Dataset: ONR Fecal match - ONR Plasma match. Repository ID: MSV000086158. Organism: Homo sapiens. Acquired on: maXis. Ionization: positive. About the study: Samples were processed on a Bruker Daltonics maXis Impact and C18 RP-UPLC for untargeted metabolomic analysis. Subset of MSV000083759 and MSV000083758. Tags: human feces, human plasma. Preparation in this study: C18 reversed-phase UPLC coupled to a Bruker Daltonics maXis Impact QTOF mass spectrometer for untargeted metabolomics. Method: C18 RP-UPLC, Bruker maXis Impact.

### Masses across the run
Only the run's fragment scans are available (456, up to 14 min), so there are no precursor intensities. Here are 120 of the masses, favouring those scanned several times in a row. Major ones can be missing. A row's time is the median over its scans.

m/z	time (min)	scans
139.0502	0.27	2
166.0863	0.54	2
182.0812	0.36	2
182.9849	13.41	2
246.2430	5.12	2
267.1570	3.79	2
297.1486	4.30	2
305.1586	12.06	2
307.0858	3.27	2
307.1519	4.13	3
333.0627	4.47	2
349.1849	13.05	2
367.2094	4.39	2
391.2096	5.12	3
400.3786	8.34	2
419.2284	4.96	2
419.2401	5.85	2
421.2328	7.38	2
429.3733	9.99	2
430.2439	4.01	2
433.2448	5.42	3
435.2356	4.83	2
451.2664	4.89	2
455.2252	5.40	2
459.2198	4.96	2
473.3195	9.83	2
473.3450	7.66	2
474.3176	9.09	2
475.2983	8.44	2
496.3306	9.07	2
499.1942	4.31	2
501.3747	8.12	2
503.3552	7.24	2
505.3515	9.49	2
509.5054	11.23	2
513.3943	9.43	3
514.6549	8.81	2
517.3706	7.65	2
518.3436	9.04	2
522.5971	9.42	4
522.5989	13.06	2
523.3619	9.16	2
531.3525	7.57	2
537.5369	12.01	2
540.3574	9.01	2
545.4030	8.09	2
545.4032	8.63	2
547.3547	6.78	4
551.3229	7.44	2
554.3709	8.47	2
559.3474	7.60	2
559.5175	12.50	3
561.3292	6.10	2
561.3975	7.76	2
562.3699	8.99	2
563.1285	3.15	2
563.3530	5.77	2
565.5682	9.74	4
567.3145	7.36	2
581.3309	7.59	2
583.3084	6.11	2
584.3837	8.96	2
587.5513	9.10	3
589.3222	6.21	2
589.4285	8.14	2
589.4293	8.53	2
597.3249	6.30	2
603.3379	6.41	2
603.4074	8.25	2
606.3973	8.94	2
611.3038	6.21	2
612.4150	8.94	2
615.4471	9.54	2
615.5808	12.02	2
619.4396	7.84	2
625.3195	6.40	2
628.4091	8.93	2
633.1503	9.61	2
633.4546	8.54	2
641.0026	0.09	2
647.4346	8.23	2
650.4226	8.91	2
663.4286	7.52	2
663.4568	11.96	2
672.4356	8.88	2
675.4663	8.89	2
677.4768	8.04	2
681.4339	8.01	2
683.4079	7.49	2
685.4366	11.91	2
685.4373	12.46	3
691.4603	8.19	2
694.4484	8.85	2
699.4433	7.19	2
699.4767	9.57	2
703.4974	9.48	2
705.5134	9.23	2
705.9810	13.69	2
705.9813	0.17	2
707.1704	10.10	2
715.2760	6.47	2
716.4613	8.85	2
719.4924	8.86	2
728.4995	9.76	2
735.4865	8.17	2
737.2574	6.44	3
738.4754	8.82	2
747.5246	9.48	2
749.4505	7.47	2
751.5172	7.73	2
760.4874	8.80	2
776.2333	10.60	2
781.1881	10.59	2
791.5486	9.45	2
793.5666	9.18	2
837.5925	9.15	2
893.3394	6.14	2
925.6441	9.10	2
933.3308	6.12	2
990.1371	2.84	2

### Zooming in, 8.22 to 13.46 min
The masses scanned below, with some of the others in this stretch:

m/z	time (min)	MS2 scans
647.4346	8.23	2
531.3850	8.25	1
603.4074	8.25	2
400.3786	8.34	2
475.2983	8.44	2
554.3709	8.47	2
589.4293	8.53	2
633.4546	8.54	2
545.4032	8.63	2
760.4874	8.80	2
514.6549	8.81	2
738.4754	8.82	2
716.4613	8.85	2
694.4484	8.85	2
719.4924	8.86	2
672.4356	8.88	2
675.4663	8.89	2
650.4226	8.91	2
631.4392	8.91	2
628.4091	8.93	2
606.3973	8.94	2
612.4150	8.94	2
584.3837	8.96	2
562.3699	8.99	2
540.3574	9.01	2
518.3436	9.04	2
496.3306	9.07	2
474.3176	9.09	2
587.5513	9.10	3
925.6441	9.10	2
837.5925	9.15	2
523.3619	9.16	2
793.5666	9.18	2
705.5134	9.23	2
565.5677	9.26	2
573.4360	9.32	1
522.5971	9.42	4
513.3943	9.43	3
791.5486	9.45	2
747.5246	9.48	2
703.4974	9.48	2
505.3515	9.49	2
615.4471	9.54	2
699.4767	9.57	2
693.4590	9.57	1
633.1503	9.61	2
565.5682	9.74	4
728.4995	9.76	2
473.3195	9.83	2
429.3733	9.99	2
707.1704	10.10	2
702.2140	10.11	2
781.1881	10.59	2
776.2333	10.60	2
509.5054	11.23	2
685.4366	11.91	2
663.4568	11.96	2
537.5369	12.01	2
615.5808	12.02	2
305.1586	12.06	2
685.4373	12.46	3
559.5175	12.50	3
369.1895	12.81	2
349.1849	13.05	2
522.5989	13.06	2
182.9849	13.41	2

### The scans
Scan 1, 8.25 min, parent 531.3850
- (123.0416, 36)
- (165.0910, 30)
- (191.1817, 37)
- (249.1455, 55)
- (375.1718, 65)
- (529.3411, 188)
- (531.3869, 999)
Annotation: Ion formula probably C27H56NaO8+. This ion alone may not settle the call.

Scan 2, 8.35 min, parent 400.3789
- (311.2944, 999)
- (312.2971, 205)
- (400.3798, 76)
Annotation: [M]+ of C24H50NO3; a weak lead is 2-hydroxyethyl-dimethyl-(2-octadecanoyloxyethyl)azanium, CCCCCCCCCCCCCCCCCC(=O)OCC[N+](C)(C)CCO or something close to it. Confidence 0.59.
Fragment ions:
400.3798: C24H50NO3+ (precursor)
311.2944: C20H39O2+ loss of C4H11NO

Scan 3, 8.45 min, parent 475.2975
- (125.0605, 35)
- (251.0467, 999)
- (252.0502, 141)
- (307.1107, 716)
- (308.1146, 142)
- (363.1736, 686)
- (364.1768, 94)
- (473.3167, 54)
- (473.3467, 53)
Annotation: Likely formula C28H43O4P ([M+H]+, ion C28H44O4P+). Confidence 0.89.
Fragment ions:
363.1736: C20H28O4P+
307.1107: C16H20O4P+

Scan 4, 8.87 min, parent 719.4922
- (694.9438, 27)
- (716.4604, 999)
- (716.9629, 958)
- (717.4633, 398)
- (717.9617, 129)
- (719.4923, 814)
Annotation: Ion formula probably C36H72NaO12+. Much of the strong signal is not assigned to this ion.

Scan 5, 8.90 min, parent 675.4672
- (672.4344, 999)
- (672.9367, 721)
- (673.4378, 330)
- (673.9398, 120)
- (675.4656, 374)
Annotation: Ion formula probably C34H68NaO11+. Much of the strong signal is not assigned to this ion.

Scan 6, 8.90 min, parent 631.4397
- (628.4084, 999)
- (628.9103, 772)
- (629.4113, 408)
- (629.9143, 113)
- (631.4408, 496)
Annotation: Ion formula probably C32H64NaO10+. Much of the strong signal is not assigned to this ion.

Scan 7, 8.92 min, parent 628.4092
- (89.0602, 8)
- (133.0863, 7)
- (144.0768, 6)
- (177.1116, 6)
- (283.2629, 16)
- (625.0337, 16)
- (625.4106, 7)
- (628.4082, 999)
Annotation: [M+NH4]+ of C30H58O10S; a weak lead is CCCCCCCCC=CCCCCCCCCOCCOCCOCCOCCOCCOC(=O)CS(=O)(=O)O or something close to it. Confidence 0.60.
Fragment ions:
628.4082: C30H62NO10S+ (precursor)
283.2629: C18H35O2+
177.1116: C8H17O4+
133.0863: C6H13O3+
89.0602: C4H9O2+

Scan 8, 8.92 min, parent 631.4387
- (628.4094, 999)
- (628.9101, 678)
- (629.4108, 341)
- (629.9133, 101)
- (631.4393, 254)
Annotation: Ion formula probably C32H64NaO10+. Much of the strong signal is not assigned to this ion.

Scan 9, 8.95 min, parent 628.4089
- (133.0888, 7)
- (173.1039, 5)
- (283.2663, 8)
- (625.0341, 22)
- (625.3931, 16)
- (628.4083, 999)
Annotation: Ion formula probably C30H62NO10S+. This scan alone may not settle the call.

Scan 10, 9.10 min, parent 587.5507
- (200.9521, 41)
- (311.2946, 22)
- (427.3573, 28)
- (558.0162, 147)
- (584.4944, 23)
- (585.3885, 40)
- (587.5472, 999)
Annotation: Ion formula C36H72N2NaO2+; adduct and structure open. This ion alone may not settle the call.

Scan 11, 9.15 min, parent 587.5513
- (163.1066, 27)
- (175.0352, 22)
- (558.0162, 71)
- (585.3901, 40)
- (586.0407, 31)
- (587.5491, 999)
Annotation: Ion formula C36H72N2NaO2+; adduct and structure open. This ion alone may not settle the call.

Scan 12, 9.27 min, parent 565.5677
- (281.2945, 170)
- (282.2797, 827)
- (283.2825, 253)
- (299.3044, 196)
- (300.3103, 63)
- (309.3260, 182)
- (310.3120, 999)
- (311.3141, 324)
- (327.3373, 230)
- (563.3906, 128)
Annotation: Ion formula C36H73N2O2+; adduct and structure open.

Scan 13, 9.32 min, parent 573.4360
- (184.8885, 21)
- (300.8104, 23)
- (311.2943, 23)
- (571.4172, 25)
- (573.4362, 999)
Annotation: Ion formula probably C32H61O8+.

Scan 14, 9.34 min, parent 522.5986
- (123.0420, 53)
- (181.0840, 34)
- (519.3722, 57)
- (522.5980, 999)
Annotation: Ion formula C36H76N+; adduct and structure open. This scan alone may not settle the call.

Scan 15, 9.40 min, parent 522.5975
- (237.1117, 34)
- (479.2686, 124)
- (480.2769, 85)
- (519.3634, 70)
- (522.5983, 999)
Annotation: Ion formula probably C36H76N+. This scan alone may not settle the call.

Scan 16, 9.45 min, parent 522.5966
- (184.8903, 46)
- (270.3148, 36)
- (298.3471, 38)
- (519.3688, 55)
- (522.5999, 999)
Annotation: Ion formula C36H76N+; adduct and structure open.

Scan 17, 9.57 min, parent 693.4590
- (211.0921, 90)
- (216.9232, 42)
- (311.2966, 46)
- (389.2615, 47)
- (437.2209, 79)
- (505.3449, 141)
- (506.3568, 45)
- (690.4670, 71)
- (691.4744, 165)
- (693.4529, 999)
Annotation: Ion formula probably C37H66NaO10+. This scan alone may not settle the call.

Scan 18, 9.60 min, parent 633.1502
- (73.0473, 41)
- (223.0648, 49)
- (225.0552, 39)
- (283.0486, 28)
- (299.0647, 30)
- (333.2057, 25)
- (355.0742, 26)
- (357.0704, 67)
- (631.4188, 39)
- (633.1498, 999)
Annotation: Formula: undetermined. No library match.

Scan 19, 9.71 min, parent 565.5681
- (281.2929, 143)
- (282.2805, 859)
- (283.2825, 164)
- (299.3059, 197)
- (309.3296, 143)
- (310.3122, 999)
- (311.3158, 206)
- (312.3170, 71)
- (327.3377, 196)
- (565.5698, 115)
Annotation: Ion formula probably C36H73N2O2+. The call may need more than this one scan.

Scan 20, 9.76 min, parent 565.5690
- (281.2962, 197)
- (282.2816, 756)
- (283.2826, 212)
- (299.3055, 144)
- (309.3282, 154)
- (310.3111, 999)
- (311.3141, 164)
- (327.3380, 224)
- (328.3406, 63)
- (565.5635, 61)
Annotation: Ion formula probably C36H73N2O2+. The call may need more than this one scan. Confidence 0.56.
Fragment ions:
565.5635: C36H73N2O2+ (precursor)
327.3380: C20H43N2O+
310.3111: C20H40NO+
299.3055: C18H39N2O+
281.2962: C18H37N2+
Structure candidates for C36H72N2O2 [M+H]+, most likely first:
N-[2-(hexadecanoylamino)ethyl]octadecanamide, CCCCCCCCCCCCCCCCCC(=O)NCCNC(=O)CCCCCCCCCCCCCCC: 0.08
CCCCCCCCCCCCCCCC(=O)NCCN(CC)C(=O)CCCCCCCCCCCCCCC (in silico): 0.04
not listed: 0.88

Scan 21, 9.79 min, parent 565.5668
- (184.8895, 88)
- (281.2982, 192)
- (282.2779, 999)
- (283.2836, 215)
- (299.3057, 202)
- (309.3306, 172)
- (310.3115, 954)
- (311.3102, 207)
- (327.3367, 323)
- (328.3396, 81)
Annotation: [M+H]+ of C36H72N2O2; a weak lead is N-[2-(hexadecanoylamino)ethyl]octadecanamide, CCCCCCCCCCCCCCCCCC(=O)NCCNC(=O)CCCCCCCCCCCCCCC or something close to it. Confidence 0.52.
Fragment ions:
327.3367: C20H43N2O+
310.3115: C20H40NO+
299.3057: C18H39N2O+
282.2779: C18H36NO+
Structure candidates for C36H72N2O2 [M+H]+, most likely first:
N-[2-(hexadecanoylamino)ethyl]octadecanamide, CCCCCCCCCCCCCCCCCC(=O)NCCNC(=O)CCCCCCCCCCCCCCC: 0.43
not listed: 0.57

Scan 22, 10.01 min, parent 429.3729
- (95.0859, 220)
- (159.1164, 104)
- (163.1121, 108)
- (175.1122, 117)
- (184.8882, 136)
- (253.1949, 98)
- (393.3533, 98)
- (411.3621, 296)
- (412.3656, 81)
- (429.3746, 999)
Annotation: Likely formula C29H48O2 ([M+H]+, ion C29H49O2+). Confidence 0.86.
Fragment ions:
429.3746: C29H49O2+ (precursor)
411.3621: C29H47O+ loss of H2O
393.3533: C29H45+ loss of 2 H2O
175.1122: C12H15O+
163.1121: C11H15O+
159.1164: C12H15+
95.0859: C7H11+
Structure candidates for C29H48O2 [M+H]+, most likely first:
6alpha-hydroxystigmast-4-en-3-one, CCC(CCC(C)C1CCC2C3CC(O)C4=CC(=O)CCC4(C)C3CCC12C)C(C)C: 0.41
CCC(CCC(C)C1CCC2C3C(=O)C=C4CC(O)CCC4(C)C3CCC12C)C(C)C: 0.25
not listed: 0.34

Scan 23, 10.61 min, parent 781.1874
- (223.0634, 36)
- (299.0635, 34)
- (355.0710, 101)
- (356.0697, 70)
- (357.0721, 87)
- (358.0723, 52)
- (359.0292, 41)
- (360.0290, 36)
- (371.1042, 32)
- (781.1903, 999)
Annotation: Reads as siloxane background ion. Confidence 0.95.

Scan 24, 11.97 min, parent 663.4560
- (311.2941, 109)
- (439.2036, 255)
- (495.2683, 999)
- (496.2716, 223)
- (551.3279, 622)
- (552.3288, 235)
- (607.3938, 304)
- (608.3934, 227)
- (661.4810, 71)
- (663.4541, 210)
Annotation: Likely Tris(2,4-di-tert-butylphenyl)phosphate, CC(C)(C)c1ccc(OP(=O)(Oc2ccc(C(C)(C)C)cc2C(C)(C)C)Oc2ccc(C(C)(C)C)cc2C(C)(C)C)c(C(C)(C)C)c1 (C42H63O4P, [M+H]+).

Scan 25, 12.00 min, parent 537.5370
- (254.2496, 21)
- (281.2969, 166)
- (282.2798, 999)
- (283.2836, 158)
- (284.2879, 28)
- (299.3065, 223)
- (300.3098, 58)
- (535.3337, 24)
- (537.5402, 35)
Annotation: [M+H]+ of C34H68N2O2; a weak lead is N-[2-(hexadecanoylamino)ethyl]hexadecanamide, CCCCCCCCCCCCCCCC(=O)NCCNC(=O)CCCCCCCCCCCCCCC or something close to it. Confidence 0.55.
Fragment ions:
299.3065: C18H39N2O+
282.2798: C18H36NO+

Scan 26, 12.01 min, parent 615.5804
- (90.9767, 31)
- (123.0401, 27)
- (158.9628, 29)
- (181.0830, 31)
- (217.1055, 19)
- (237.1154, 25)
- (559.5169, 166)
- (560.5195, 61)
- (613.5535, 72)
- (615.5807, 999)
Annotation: Ion formula probably C38H76N2NaO2+. This ion alone may not settle the call.

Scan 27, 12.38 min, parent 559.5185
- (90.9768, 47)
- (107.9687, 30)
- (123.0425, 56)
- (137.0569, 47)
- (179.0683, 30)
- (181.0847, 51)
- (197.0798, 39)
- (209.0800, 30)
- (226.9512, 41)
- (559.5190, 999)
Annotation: Ion formula C34H68N2NaO2+; adduct and structure open. This ion alone may not settle the call.

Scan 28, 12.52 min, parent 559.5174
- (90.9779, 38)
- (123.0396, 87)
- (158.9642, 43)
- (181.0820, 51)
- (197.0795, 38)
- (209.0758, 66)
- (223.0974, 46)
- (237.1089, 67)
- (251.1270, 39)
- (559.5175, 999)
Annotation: Ion formula C34H68N2NaO2+; adduct and structure open. This ion alone may not settle the call.

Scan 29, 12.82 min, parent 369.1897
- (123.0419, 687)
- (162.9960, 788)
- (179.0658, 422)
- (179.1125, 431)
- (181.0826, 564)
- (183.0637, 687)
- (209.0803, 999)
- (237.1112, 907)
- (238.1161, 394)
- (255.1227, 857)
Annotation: Ion formula probably C19H29O7+. The call may need more than this one scan. Confidence 0.56.
Fragment ions:
255.1227: C13H19O5+
237.1112: C13H17O4+
209.0803: C11H13O4+
183.0637: C9H11O4+

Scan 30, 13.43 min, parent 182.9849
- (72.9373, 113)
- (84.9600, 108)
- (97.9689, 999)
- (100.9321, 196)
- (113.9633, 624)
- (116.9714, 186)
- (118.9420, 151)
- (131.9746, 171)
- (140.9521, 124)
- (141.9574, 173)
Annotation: Reads as inorganic or metal-containing ion. Confidence 0.80.

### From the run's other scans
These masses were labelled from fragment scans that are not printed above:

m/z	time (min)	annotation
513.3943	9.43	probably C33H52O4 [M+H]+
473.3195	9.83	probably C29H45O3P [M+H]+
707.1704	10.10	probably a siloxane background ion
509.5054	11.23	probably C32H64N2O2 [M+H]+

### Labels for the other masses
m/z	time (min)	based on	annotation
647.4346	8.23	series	likely an ethoxylated polymer, in a series 44.026 Da apart in neutral mass
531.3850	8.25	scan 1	tentatively C27H56NaO8+
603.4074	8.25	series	likely an ethoxylated polymer, in a series 44.026 Da apart in neutral mass
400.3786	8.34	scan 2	tentatively 2-hydroxyethyl-dimethyl-(2-octadecanoyloxyethyl)azanium or an isomer, C24H50NO3 [M]+, usually a lab contaminant
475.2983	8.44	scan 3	probably C28H43O4P [M+H]+
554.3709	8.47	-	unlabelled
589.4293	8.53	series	likely an ethoxylated polymer, in a series 44.026 Da apart in neutral mass
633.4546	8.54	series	likely an ethoxylated polymer, in a series 44.026 Da apart in neutral mass
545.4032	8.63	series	likely an ethoxylated polymer, in a series 44.026 Da apart in neutral mass
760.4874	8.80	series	likely an ethoxylated polymer, in a series 44.026 Da apart in neutral mass
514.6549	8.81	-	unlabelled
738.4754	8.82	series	likely an ethoxylated polymer, in a series 44.026 Da apart in neutral mass
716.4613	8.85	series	likely an ethoxylated polymer, in a series 44.026 Da apart in neutral mass
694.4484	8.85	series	likely an ethoxylated polymer, in a series 44.026 Da apart in neutral mass
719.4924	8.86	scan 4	tentatively C36H72NaO12+ (the spectrum may be mixed)
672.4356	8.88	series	likely an ethoxylated polymer, in a series 44.026 Da apart in neutral mass
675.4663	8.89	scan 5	tentatively C34H68NaO11+ (the spectrum may be mixed)
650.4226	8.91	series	likely an ethoxylated polymer, in a series 44.026 Da apart in neutral mass
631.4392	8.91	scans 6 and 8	tentatively C32H64NaO10+ (the spectrum may be mixed)
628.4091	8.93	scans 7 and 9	tentatively CCCCCCCCC=CCCCCCCCCOCCOCCOCCOCCOCCOC(=O)CS(=O)(=O)O or an isomer, C30H58O10S [M+NH4]+, usually a lab contaminant
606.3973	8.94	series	likely an ethoxylated polymer, in a series 44.026 Da apart in neutral mass
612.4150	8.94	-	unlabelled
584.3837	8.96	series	likely an ethoxylated polymer, in a series 44.026 Da apart in neutral mass
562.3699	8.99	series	likely an ethoxylated polymer, in a series 44.026 Da apart in neutral mass
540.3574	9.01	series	likely an ethoxylated polymer, in a series 44.026 Da apart in neutral mass
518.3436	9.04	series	likely an ethoxylated polymer, in a series 44.026 Da apart in neutral mass
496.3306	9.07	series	likely an ethoxylated polymer, in a series 44.026 Da apart in neutral mass
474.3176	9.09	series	likely an ethoxylated polymer, in a series 44.026 Da apart in neutral mass
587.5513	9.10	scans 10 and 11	probably C36H72N2NaO2+
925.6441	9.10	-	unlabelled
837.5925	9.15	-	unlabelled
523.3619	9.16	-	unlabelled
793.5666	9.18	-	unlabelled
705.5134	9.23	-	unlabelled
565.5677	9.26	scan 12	probably C36H73N2O2+
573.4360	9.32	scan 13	tentatively C32H61O8+
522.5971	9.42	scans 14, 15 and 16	probably C36H76N+
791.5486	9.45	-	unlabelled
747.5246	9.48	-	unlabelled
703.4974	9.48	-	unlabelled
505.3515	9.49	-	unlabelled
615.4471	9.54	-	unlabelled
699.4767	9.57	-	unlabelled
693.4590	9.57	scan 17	tentatively C37H66NaO10+
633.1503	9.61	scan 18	unlabelled
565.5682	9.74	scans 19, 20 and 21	tentatively N-[2-(hexadecanoylamino)ethyl]octadecanamide or an isomer, C36H72N2O2 [M+H]+, usually a lab contaminant
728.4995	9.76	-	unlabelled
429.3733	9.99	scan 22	probably C29H48O2 [M+H]+
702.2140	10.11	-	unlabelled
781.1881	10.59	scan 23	probably a siloxane background ion
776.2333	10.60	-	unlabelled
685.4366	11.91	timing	probably [M+Na]+ of the molecule that gives 663.4568 (likely Tris(2,4-di-tert-butylphenyl)phosphate), usually a lab contaminant
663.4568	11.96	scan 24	likely Tris(2,4-di-tert-butylphenyl)phosphate, C42H63O4P [M+H]+, usually a lab contaminant
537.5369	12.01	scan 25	tentatively N-[2-(hexadecanoylamino)ethyl]hexadecanamide or an isomer, C34H68N2O2 [M+H]+, usually a lab contaminant
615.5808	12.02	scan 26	tentatively C38H76N2NaO2+
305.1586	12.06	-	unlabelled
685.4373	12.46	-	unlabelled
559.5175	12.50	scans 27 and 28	probably C34H68N2NaO2+
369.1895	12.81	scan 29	tentatively C19H29O7+
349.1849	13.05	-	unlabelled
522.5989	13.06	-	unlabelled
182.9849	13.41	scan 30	probably an inorganic or metal-containing ion

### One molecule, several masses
- At 11.96 min, 2 masses probably come from one molecule, likely Tris(2,4-di-tert-butylphenyl)phosphate (C42H63O4P), usually a lab contaminant: 663.4568 [M+H]+ and 685.4366 [M+Na]+.